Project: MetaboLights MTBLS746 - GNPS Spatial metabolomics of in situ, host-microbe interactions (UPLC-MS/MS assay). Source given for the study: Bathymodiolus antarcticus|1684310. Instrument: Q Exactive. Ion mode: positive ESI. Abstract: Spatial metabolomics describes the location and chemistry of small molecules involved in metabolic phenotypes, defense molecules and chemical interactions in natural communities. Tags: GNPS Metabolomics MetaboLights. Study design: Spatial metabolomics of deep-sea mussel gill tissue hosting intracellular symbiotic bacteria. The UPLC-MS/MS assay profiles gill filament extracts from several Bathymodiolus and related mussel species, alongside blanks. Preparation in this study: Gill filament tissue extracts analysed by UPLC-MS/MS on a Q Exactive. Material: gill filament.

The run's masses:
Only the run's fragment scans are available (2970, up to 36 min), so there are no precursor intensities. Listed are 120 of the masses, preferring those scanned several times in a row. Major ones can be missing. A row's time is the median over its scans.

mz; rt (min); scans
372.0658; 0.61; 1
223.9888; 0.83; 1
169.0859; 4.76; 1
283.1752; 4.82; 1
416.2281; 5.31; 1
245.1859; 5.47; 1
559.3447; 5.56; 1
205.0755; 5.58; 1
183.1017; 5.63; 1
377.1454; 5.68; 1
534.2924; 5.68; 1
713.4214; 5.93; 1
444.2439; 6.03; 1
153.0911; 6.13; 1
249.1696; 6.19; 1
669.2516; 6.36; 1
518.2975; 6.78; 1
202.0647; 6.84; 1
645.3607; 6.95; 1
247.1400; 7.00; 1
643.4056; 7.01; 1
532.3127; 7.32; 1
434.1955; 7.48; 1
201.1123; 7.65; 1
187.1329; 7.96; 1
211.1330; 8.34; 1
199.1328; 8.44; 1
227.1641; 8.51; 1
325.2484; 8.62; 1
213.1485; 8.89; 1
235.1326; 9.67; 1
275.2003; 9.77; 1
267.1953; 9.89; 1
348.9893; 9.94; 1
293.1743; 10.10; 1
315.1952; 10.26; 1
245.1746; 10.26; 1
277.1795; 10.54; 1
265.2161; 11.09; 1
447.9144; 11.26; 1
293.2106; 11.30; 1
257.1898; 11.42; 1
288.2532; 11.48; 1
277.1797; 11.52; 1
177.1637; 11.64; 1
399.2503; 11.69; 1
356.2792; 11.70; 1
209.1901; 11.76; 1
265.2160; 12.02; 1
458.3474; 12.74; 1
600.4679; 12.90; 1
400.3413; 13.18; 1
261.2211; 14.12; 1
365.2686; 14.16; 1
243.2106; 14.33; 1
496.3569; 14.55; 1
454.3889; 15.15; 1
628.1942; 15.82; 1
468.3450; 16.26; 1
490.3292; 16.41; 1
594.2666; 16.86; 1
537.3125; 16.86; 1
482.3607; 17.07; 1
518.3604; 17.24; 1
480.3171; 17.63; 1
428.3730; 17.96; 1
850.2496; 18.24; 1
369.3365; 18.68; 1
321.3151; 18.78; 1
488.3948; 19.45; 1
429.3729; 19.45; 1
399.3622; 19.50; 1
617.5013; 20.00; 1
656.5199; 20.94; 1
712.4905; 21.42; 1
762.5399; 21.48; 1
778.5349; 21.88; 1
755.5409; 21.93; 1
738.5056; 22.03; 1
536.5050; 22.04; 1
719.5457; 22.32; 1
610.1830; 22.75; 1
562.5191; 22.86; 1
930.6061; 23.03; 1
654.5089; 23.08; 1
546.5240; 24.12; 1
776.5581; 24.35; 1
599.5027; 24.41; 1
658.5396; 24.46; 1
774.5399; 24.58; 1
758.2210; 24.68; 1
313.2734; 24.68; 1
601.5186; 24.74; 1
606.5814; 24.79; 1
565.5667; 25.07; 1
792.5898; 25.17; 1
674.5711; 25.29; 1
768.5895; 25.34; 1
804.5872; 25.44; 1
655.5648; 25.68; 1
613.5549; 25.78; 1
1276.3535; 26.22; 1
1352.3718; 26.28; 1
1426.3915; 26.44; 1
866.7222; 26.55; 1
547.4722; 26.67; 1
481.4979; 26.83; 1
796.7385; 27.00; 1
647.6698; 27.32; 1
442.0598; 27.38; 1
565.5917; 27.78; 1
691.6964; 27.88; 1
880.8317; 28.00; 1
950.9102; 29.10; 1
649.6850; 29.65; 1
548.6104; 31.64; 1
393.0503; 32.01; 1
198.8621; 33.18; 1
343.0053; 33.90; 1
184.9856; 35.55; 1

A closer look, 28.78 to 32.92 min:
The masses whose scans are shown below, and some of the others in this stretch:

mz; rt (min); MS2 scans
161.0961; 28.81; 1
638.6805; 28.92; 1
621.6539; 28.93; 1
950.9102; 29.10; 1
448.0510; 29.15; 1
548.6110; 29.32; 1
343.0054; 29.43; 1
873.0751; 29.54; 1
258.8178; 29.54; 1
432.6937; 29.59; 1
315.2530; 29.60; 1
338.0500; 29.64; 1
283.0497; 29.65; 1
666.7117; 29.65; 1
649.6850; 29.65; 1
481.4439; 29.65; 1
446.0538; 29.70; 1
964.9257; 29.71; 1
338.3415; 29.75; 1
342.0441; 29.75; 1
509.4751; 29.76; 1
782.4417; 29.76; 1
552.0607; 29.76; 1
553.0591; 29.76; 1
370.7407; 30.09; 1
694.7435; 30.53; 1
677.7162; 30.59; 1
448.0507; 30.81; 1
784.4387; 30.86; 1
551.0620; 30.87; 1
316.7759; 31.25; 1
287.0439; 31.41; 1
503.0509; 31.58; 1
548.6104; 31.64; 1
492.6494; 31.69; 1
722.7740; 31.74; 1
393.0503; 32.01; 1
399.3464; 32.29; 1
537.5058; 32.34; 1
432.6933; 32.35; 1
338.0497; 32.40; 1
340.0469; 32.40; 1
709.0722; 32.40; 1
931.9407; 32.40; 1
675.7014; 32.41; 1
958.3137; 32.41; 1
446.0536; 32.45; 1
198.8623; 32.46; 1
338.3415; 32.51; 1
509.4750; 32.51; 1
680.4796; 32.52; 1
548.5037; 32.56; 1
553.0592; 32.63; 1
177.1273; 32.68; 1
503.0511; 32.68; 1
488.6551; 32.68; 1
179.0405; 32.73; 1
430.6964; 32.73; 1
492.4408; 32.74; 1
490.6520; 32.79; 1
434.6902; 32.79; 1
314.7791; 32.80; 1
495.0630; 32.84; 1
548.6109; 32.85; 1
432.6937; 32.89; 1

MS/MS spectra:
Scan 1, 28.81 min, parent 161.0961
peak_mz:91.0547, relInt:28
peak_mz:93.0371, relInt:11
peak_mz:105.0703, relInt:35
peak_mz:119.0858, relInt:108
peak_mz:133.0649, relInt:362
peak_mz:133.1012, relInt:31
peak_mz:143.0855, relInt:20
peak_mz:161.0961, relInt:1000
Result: Assigned product ions: 133.1012 C10H13+, 133.0649 C9H9O+, 119.0858 C9H11+, 105.0703 C8H9+. Composition C11H13O+; not identified further.

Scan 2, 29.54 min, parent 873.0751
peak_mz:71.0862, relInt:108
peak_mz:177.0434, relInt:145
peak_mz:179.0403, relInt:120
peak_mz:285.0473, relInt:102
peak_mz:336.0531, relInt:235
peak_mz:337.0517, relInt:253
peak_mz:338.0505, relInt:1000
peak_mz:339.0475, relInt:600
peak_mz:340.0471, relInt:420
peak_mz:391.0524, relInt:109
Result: Fragments with one fitting formula: 71.0862 C5H11+. No confident formula. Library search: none.

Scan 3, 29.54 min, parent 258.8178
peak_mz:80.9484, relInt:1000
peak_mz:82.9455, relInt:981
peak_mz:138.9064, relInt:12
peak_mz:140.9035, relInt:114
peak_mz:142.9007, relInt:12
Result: Likely inorganic or metal-containing ion.

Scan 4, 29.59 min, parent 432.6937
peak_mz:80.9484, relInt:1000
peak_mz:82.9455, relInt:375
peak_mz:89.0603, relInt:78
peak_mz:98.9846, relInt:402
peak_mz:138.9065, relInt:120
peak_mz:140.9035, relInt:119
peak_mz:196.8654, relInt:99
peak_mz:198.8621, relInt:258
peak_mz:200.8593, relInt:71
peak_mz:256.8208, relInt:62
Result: Likely inorganic or metal-containing ion.

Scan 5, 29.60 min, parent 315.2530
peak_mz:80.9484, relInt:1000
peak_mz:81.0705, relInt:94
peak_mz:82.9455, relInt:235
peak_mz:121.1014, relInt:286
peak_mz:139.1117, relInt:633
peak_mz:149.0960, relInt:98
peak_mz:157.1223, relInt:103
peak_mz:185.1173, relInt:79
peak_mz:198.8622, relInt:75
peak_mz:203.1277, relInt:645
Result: Assigned ions: 203.1277 C10H19O4+, 157.1223 C9H17O2+, 139.1117 C9H15O+, 121.1014 C9H13+. Likely formula C18H34O4 ([M+H]+, ion C18H35O4+).
Chance of each structure for C18H34O4 [M+H]+:
- 28% Dibutyl sebacate, CCCCOC(=O)CCCCCCCCC(=O)OCCCC
- 6% bis(2-methylpropyl) decanedioate, CC(C)COC(=O)CCCCCCCCC(=O)OCC(C)C
- 3% 1-O-butyl 10-O-(2-methylpropyl) decanedioate, CCCCOC(=O)CCCCCCCCC(=O)OCC(C)C
- 63% other

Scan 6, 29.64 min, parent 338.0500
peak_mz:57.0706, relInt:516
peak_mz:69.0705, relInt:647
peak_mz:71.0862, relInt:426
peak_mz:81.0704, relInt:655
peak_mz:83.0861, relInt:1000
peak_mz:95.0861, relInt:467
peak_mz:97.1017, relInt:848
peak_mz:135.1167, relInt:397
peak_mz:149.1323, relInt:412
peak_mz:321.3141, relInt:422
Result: Fragments with one fitting formula: 97.1017 C7H13+, 95.0861 C7H11+, 83.0861 C6H11+, 81.0704 C6H9+, 69.0705 C5H9+. Formula candidates: C17H15Cl2FNO+, score 0.30. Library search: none.

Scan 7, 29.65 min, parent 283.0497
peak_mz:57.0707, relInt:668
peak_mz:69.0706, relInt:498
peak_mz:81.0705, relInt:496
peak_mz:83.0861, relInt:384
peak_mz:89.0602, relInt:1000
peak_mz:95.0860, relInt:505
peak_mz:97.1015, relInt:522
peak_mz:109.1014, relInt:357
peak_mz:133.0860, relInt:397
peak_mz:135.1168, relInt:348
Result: Fragments with one fitting formula: 97.1015 C7H13+, 95.0860 C7H11+, 89.0602 C4H9O2+, 81.0705 C6H9+, 69.0706 C5H9+. Often a marker: 89.0602 (polyethylene glycol unit); isomers are possible. No confident formula. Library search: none.

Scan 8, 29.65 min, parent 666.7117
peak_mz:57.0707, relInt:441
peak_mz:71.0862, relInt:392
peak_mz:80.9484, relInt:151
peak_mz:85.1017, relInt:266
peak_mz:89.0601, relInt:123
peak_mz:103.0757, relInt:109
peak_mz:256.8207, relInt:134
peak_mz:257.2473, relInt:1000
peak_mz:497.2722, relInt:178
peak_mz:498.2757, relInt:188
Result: Likely formula C44H88O2 ([M+NH4]+, ion C44H92NO2+).

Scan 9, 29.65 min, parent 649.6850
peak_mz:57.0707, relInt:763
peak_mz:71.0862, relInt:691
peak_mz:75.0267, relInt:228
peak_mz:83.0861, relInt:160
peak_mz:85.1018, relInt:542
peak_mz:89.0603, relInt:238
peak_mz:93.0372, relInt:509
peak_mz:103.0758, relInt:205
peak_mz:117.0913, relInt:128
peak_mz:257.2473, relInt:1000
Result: Comes out with scan 8, and together they fit one molecule, C44H88O2, as [M+NH4]+ there and [M+H]+ here. [M+H]+ of C44H88O2; a weak lead is 2-hexyldecyl octacosanoate, CCCCCCCCCCCCCCCCCCCCCCCCCCCC(=O)OCC(CCCCCC)CCCCCCCC or something close to it.

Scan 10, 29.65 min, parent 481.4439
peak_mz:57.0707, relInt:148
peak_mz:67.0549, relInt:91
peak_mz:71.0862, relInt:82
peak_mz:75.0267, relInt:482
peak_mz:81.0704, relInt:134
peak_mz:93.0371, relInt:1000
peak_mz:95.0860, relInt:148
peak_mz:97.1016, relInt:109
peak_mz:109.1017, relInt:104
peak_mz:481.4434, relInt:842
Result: Fragments with one fitting formula: 109.1017 C8H13+, 97.1016 C7H13+, 95.0860 C7H11+, 81.0704 C6H9+, 67.0549 C5H7+. Formula candidates: C31H61OS+, score 0.33. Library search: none.

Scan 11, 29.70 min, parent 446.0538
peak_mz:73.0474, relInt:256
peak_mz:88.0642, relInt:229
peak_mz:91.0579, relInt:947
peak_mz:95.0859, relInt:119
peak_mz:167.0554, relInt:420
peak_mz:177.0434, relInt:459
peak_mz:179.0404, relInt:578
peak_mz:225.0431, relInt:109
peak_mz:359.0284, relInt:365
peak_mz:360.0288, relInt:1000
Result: Fragments with one fitting formula: 95.0859 C7H11+. No confident formula. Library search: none.

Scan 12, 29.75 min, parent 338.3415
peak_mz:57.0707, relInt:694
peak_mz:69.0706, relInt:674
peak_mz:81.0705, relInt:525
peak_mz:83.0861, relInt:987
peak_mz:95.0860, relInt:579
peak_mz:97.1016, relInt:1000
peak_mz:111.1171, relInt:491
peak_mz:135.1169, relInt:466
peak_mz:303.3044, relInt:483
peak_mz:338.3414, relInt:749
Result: Neutral losses: H2O + NH3 to 303.3044. Likely formula C22H43NO ([M+H]+, ion C22H44NO+). Class: Fatty Acyls.

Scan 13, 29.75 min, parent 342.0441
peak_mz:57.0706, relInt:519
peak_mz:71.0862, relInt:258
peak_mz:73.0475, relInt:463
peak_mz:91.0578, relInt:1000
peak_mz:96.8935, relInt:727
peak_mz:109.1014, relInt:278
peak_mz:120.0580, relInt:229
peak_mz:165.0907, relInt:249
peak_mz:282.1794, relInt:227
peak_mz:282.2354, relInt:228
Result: Fragments with one fitting formula: 109.1014 C8H13+, 71.0862 C5H11+. No confident formula. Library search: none.

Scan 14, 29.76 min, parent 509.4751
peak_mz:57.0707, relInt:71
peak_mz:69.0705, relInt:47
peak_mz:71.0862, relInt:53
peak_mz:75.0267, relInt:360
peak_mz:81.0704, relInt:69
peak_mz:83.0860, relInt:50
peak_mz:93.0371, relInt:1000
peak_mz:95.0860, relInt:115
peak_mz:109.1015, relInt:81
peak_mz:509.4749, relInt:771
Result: Fragments with one fitting formula: 109.1015 C8H13+, 95.0860 C7H11+, 83.0860 C6H11+, 81.0704 C6H9+, 71.0862 C5H11+. Formula candidates: C33H65OS+, score 0.49. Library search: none.

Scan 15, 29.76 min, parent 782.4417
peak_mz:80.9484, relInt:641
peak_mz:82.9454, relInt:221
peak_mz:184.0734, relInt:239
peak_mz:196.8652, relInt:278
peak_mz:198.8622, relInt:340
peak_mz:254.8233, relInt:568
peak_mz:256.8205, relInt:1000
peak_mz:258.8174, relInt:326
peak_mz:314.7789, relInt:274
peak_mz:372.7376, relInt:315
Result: No confident formula. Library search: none.

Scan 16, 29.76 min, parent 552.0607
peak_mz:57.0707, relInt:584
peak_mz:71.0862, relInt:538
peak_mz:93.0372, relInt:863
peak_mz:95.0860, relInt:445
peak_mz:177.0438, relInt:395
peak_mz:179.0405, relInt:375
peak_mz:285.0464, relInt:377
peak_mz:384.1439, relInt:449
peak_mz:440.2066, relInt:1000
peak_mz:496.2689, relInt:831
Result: Fragments with one fitting formula: 95.0860 C7H11+, 71.0862 C5H11+. No confident formula. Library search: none.

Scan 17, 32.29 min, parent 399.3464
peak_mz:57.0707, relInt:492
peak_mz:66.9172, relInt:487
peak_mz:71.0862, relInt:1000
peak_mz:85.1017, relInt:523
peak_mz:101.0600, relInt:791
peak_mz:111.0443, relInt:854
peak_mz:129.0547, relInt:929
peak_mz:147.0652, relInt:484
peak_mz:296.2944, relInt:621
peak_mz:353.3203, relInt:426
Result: Likely formula C24H46O4 ([M+H]+, ion C24H47O4+). Class: Fatty Acyls.
Chance of each structure for C24H46O4 [M+H]+:
- 16% bis(7-methyloctyl) hexanedioate, CC(C)CCCCCCOC(=O)CCCCC(=O)OCCCCCCC(C)C
- 3% dinonyl hexanedioate, CCCCCCCCCOC(=O)CCCCC(=O)OCCCCCCCCC
- 81% other

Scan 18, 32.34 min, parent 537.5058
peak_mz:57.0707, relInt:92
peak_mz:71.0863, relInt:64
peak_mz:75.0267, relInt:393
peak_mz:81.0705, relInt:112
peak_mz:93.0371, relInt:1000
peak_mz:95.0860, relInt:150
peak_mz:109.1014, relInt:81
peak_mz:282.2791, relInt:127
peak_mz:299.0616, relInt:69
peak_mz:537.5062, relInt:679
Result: Fragments with one fitting formula: 109.1014 C8H13+, 95.0860 C7H11+, 81.0705 C6H9+. Formula candidates: C35H69OS+, score 0.48. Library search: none.

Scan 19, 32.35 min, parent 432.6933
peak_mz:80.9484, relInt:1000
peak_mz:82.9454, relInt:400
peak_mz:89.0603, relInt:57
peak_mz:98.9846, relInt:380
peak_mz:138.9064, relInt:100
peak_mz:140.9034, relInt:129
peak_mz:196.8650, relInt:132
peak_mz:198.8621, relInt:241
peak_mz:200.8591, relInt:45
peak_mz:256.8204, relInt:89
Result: Likely inorganic or metal-containing ion.

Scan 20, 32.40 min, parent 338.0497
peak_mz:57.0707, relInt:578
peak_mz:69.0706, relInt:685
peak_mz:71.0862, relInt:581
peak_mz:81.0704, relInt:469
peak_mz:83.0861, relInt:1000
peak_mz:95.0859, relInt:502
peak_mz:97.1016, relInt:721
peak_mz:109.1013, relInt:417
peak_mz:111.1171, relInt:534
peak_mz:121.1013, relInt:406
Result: Fragments with one fitting formula: 111.1171 C8H15+, 97.1016 C7H13+, 83.0861 C6H11+, 71.0862 C5H11+, 69.0706 C5H9+. Formula candidates: C17H15Cl2FNO+, score 0.27. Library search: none.

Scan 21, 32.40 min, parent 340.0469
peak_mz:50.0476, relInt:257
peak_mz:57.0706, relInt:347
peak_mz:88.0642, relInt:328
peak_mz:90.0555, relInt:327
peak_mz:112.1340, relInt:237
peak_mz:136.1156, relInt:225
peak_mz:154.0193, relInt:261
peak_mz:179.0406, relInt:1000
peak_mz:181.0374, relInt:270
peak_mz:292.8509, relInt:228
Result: Fragments with one fitting formula: 90.0555 C3H8NO2+. No confident formula. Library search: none.

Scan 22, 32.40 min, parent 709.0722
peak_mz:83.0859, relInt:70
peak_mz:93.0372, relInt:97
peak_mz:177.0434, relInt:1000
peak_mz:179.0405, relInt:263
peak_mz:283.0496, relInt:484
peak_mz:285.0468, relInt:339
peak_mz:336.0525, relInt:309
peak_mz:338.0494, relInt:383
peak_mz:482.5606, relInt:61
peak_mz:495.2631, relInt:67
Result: Fragments with one fitting formula: 83.0859 C6H11+. No confident formula. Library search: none.

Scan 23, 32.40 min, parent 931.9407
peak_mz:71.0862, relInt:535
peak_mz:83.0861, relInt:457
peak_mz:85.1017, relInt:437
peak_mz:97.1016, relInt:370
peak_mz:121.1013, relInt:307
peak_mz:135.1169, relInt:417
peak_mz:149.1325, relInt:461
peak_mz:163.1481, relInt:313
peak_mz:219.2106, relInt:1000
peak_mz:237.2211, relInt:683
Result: Fragments with one fitting formula: 149.1325 C11H17+, 135.1169 C10H15+, 85.1017 C6H13+, 83.0861 C6H11+, 71.0862 C5H11+. No confident formula. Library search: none.

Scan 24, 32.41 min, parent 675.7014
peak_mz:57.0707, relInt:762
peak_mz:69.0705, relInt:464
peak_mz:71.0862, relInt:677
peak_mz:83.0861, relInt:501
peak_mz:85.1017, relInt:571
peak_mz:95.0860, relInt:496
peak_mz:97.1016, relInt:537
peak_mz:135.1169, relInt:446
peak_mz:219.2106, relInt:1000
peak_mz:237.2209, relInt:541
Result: Fragments with one fitting formula: 97.1016 C7H13+, 95.0860 C7H11+, 85.1017 C6H13+, 83.0861 C6H11+, 71.0862 C5H11+. No confident formula. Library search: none.

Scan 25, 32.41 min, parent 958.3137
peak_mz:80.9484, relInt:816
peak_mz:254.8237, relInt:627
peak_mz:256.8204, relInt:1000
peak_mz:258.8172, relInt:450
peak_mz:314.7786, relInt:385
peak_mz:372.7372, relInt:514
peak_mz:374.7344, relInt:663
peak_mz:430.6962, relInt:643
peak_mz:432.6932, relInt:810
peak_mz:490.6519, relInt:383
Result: No confident formula. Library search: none.

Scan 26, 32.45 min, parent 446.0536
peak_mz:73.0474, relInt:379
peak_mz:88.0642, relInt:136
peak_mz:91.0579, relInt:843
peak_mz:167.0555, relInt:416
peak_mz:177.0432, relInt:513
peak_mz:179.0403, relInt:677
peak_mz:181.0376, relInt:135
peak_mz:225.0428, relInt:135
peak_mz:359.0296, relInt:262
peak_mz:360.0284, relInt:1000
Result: No confident formula. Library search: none.

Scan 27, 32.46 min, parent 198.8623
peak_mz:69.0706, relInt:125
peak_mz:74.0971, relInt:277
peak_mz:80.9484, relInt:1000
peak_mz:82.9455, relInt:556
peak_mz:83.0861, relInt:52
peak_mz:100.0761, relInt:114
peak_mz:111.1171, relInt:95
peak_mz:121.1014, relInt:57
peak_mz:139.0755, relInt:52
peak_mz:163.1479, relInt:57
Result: No confident formula. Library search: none.

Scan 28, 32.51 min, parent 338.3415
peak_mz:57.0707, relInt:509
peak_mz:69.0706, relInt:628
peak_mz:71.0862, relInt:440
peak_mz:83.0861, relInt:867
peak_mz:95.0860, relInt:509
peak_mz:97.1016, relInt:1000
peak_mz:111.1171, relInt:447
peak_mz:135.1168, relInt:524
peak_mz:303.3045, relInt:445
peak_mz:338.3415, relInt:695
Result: Neutral losses: H2O + NH3 to 303.3045. Probably FA 22:1 amide, C22H43NO, as [M+H]+.

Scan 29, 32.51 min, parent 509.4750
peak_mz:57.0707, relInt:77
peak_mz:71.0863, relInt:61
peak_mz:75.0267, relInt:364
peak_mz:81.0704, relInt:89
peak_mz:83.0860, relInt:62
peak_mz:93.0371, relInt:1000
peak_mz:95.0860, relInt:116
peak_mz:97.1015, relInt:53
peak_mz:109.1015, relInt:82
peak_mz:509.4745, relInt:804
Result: Fragments with one fitting formula: 109.1015 C8H13+, 97.1015 C7H13+, 95.0860 C7H11+, 83.0860 C6H11+, 81.0704 C6H9+. Formula candidates: C33H65OS+, score 0.49. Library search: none.

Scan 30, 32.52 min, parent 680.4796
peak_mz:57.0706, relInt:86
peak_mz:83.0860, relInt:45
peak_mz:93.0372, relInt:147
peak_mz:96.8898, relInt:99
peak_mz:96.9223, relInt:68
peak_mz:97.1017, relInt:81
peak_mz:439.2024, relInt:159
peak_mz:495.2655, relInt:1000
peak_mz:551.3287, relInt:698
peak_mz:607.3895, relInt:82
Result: Tentative composition C42H67NO4P+. This ion alone may not settle the call.

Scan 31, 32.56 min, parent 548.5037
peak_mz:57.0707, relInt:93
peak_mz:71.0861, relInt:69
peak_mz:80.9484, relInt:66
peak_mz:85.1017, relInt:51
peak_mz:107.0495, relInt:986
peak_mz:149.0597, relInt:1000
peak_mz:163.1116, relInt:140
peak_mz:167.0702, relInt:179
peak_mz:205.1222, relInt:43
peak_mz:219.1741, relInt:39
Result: Likely Irganox 1076, CCCCCCCCCCCCCCCCCCOC(=O)CCc1cc(C(C)(C)C)c(O)c(C(C)(C)C)c1 or a close isomer (C35H62O3, [M+NH4]+). Class: Fatty Acyls.

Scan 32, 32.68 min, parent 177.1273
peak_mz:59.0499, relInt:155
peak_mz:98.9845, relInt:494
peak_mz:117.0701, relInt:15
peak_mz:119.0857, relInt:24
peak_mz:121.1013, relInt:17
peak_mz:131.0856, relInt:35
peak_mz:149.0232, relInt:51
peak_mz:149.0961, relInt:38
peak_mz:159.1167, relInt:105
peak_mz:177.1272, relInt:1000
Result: Neutral losses: H2O to 159.1167. Composition C12H17O+; not identified further.

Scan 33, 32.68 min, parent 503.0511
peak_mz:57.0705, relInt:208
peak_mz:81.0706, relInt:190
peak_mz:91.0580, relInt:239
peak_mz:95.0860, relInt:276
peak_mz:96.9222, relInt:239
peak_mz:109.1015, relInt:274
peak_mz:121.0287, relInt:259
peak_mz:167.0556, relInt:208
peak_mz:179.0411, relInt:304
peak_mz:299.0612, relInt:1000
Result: Fragments with one fitting formula: 109.1015 C8H13+, 95.0860 C7H11+, 81.0706 C6H9+, 57.0705 C4H9+. No confident formula. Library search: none.

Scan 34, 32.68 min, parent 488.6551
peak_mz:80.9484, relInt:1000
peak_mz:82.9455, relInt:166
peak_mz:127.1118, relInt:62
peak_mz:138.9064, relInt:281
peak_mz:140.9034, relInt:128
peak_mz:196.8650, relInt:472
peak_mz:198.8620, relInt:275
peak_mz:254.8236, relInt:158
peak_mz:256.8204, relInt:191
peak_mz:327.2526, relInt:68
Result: Likely inorganic or metal-containing ion.

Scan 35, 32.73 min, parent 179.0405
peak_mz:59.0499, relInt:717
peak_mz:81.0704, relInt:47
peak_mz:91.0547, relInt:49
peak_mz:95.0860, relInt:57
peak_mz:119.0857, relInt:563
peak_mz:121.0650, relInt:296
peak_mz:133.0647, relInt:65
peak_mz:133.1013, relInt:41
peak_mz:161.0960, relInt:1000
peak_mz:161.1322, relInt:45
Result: Fragments with one fitting formula: 133.0647 C9H9O+. No confident formula. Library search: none.

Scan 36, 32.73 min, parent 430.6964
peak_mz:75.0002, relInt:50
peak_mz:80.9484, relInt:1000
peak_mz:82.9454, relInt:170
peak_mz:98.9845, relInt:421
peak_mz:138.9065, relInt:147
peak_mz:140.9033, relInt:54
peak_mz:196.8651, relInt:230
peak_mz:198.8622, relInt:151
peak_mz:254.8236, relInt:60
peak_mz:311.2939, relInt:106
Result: Likely inorganic or metal-containing ion.

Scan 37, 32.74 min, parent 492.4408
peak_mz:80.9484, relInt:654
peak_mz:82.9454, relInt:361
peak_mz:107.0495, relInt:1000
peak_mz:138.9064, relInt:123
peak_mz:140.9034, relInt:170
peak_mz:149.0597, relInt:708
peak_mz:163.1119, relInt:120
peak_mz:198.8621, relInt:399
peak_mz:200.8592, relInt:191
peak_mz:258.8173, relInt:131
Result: Assigned product ions: 149.0597 C9H9O2+, 107.0495 C7H7O+. Likely formula C31H54O3 ([M+NH4]+, ion C31H58NO3+). Much of the strong signal is not assigned to this ion.

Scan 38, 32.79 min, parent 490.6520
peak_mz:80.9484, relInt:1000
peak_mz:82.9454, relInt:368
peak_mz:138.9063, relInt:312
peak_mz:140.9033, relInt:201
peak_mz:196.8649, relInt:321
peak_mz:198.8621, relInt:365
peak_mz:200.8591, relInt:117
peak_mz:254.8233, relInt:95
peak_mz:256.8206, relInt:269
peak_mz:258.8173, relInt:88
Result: Likely inorganic or metal-containing ion.

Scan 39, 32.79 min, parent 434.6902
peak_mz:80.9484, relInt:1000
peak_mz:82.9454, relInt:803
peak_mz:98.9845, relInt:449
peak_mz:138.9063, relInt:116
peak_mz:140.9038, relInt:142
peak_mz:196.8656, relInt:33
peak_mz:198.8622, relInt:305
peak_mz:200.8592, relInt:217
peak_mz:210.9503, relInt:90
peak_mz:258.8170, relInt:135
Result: Likely inorganic or metal-containing ion.

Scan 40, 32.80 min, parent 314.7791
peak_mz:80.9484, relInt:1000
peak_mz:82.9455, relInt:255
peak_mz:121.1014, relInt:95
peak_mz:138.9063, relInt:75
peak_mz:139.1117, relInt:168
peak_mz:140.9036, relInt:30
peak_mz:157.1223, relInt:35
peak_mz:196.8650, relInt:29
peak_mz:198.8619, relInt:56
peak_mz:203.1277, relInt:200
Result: No confident formula. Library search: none.

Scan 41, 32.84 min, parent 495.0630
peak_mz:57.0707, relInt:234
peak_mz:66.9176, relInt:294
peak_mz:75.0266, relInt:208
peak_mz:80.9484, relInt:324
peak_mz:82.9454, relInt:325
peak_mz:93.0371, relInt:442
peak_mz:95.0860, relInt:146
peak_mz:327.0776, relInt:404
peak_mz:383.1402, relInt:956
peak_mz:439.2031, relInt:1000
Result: Fragments with one fitting formula: 95.0860 C7H11+. No confident formula. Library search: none.

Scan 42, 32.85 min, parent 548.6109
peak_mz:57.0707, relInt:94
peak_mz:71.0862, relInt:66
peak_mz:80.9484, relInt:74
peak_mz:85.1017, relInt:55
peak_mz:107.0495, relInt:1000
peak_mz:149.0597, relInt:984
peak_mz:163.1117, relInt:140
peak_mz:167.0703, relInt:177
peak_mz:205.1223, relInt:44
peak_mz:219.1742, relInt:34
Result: Fragments with one fitting formula: 163.1117 C11H15O+, 107.0495 C7H7O+, 85.1017 C6H13+, 71.0862 C5H11+. No confident formula. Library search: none.

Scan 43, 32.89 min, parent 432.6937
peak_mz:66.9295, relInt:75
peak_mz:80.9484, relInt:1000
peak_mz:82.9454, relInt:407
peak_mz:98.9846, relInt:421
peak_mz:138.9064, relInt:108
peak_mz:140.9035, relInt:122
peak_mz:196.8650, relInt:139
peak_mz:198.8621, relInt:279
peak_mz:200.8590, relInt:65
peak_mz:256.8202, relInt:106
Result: Likely inorganic or metal-containing ion.

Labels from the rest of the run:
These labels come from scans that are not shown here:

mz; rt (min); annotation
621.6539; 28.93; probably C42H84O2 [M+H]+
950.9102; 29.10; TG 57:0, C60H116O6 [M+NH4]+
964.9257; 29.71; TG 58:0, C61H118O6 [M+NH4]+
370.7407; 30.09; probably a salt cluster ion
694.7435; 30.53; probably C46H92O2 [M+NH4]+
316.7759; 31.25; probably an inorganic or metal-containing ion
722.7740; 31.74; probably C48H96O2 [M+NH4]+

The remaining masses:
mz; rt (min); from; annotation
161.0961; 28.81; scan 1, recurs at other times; C11H13O+ (perhaps background, or a peak's tail)
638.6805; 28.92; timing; probably [M+NH4]+ of the molecule that gives 621.6539 (C42H84O2)
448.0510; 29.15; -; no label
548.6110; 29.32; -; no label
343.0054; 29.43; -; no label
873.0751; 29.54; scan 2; no label
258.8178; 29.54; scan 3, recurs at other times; probably an inorganic or metal-containing ion (perhaps background, or a peak's tail)
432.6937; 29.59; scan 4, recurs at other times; probably an inorganic or metal-containing ion (perhaps background, or a peak's tail)
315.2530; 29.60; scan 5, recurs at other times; probably C18H34O4 [M+H]+ (perhaps background, or a peak's tail)
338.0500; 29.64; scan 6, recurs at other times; no label (perhaps background, or a peak's tail)
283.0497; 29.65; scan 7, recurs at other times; no label (perhaps background, or a peak's tail)
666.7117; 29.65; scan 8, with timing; probably [M+NH4]+ of the molecule that gives 649.6850 (tentatively 2-hexyldecyl octacosanoate or an isomer)
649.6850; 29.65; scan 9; tentatively 2-hexyldecyl octacosanoate or an isomer, C44H88O2 [M+H]+
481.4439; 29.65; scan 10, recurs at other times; no label (perhaps background, or a peak's tail)
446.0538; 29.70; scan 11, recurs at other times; no label (perhaps background, or a peak's tail)
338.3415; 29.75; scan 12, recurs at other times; probably C22H43NO [M+H]+ (perhaps background, or a peak's tail)
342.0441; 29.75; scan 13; no label
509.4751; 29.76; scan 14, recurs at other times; no label (perhaps background, or a peak's tail)
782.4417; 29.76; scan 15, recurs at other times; no label (perhaps background, or a peak's tail)
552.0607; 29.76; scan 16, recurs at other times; no label (perhaps background, or a peak's tail)
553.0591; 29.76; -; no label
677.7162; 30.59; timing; probably [M+H]+ of the molecule that gives 694.7435 (C46H92O2)
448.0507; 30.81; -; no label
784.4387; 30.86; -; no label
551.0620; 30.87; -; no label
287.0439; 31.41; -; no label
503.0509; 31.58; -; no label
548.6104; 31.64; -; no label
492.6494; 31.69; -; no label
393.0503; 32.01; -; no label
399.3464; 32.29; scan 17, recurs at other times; probably C24H46O4 [M+H]+ (perhaps background, or a peak's tail)
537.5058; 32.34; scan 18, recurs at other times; no label (perhaps background, or a peak's tail)
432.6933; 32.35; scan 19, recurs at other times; probably an inorganic or metal-containing ion (perhaps background, or a peak's tail)
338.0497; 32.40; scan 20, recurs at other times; no label (perhaps background, or a peak's tail)
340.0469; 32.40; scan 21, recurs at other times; no label (perhaps background, or a peak's tail)
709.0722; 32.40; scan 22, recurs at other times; no label (perhaps background, or a peak's tail)
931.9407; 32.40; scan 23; no label
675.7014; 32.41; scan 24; no label
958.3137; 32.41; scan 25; no label
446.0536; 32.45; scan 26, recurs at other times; no label (perhaps background, or a peak's tail)
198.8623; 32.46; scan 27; no label
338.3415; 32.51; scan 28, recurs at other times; likely FA 22:1 amide, C22H43NO [M+H]+, usually a lab contaminant (perhaps background, or a peak's tail)
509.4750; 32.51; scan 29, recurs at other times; no label (perhaps background, or a peak's tail)
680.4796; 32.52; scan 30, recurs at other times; tentatively C42H67NO4P+ (perhaps background, or a peak's tail)
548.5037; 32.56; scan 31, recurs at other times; likely Irganox 1076 or an isomer, C35H62O3 [M+NH4]+, usually a lab contaminant (perhaps background, or a peak's tail)
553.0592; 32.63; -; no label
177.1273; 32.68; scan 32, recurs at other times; probably C12H17O+ (perhaps background, or a peak's tail)
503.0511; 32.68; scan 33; no label
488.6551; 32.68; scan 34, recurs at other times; probably an inorganic or metal-containing ion (perhaps background, or a peak's tail)
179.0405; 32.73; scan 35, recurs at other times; no label (perhaps background, or a peak's tail)
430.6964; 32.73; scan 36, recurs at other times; probably an inorganic or metal-containing ion (perhaps background, or a peak's tail)
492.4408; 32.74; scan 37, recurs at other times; probably C31H54O3 [M+NH4]+ (the spectrum may be mixed) (perhaps background, or a peak's tail)
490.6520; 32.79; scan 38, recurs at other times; probably an inorganic or metal-containing ion (perhaps background, or a peak's tail)
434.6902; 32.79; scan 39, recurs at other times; probably an inorganic or metal-containing ion (perhaps background, or a peak's tail)
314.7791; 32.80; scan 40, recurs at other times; no label (perhaps background, or a peak's tail)
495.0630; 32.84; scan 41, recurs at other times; no label (perhaps background, or a peak's tail)
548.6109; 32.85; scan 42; no label
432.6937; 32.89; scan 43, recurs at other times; probably an inorganic or metal-containing ion (perhaps background, or a peak's tail)

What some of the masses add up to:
- At 28.93 min, 2 masses probably come from one molecule, C42H84O2: 621.6539 [M+H]+ and 638.6805 [M+NH4]+.
- At 29.65 min, 2 masses probably come from one molecule, tentatively 2-hexyldecyl octacosanoate or an isomer (C44H88O2): 649.6850 [M+H]+ and 666.7117 [M+NH4]+.
- At 30.53 min, 2 masses probably come from one molecule, C46H92O2: 694.7435 [M+NH4]+ and 677.7162 [M+H]+.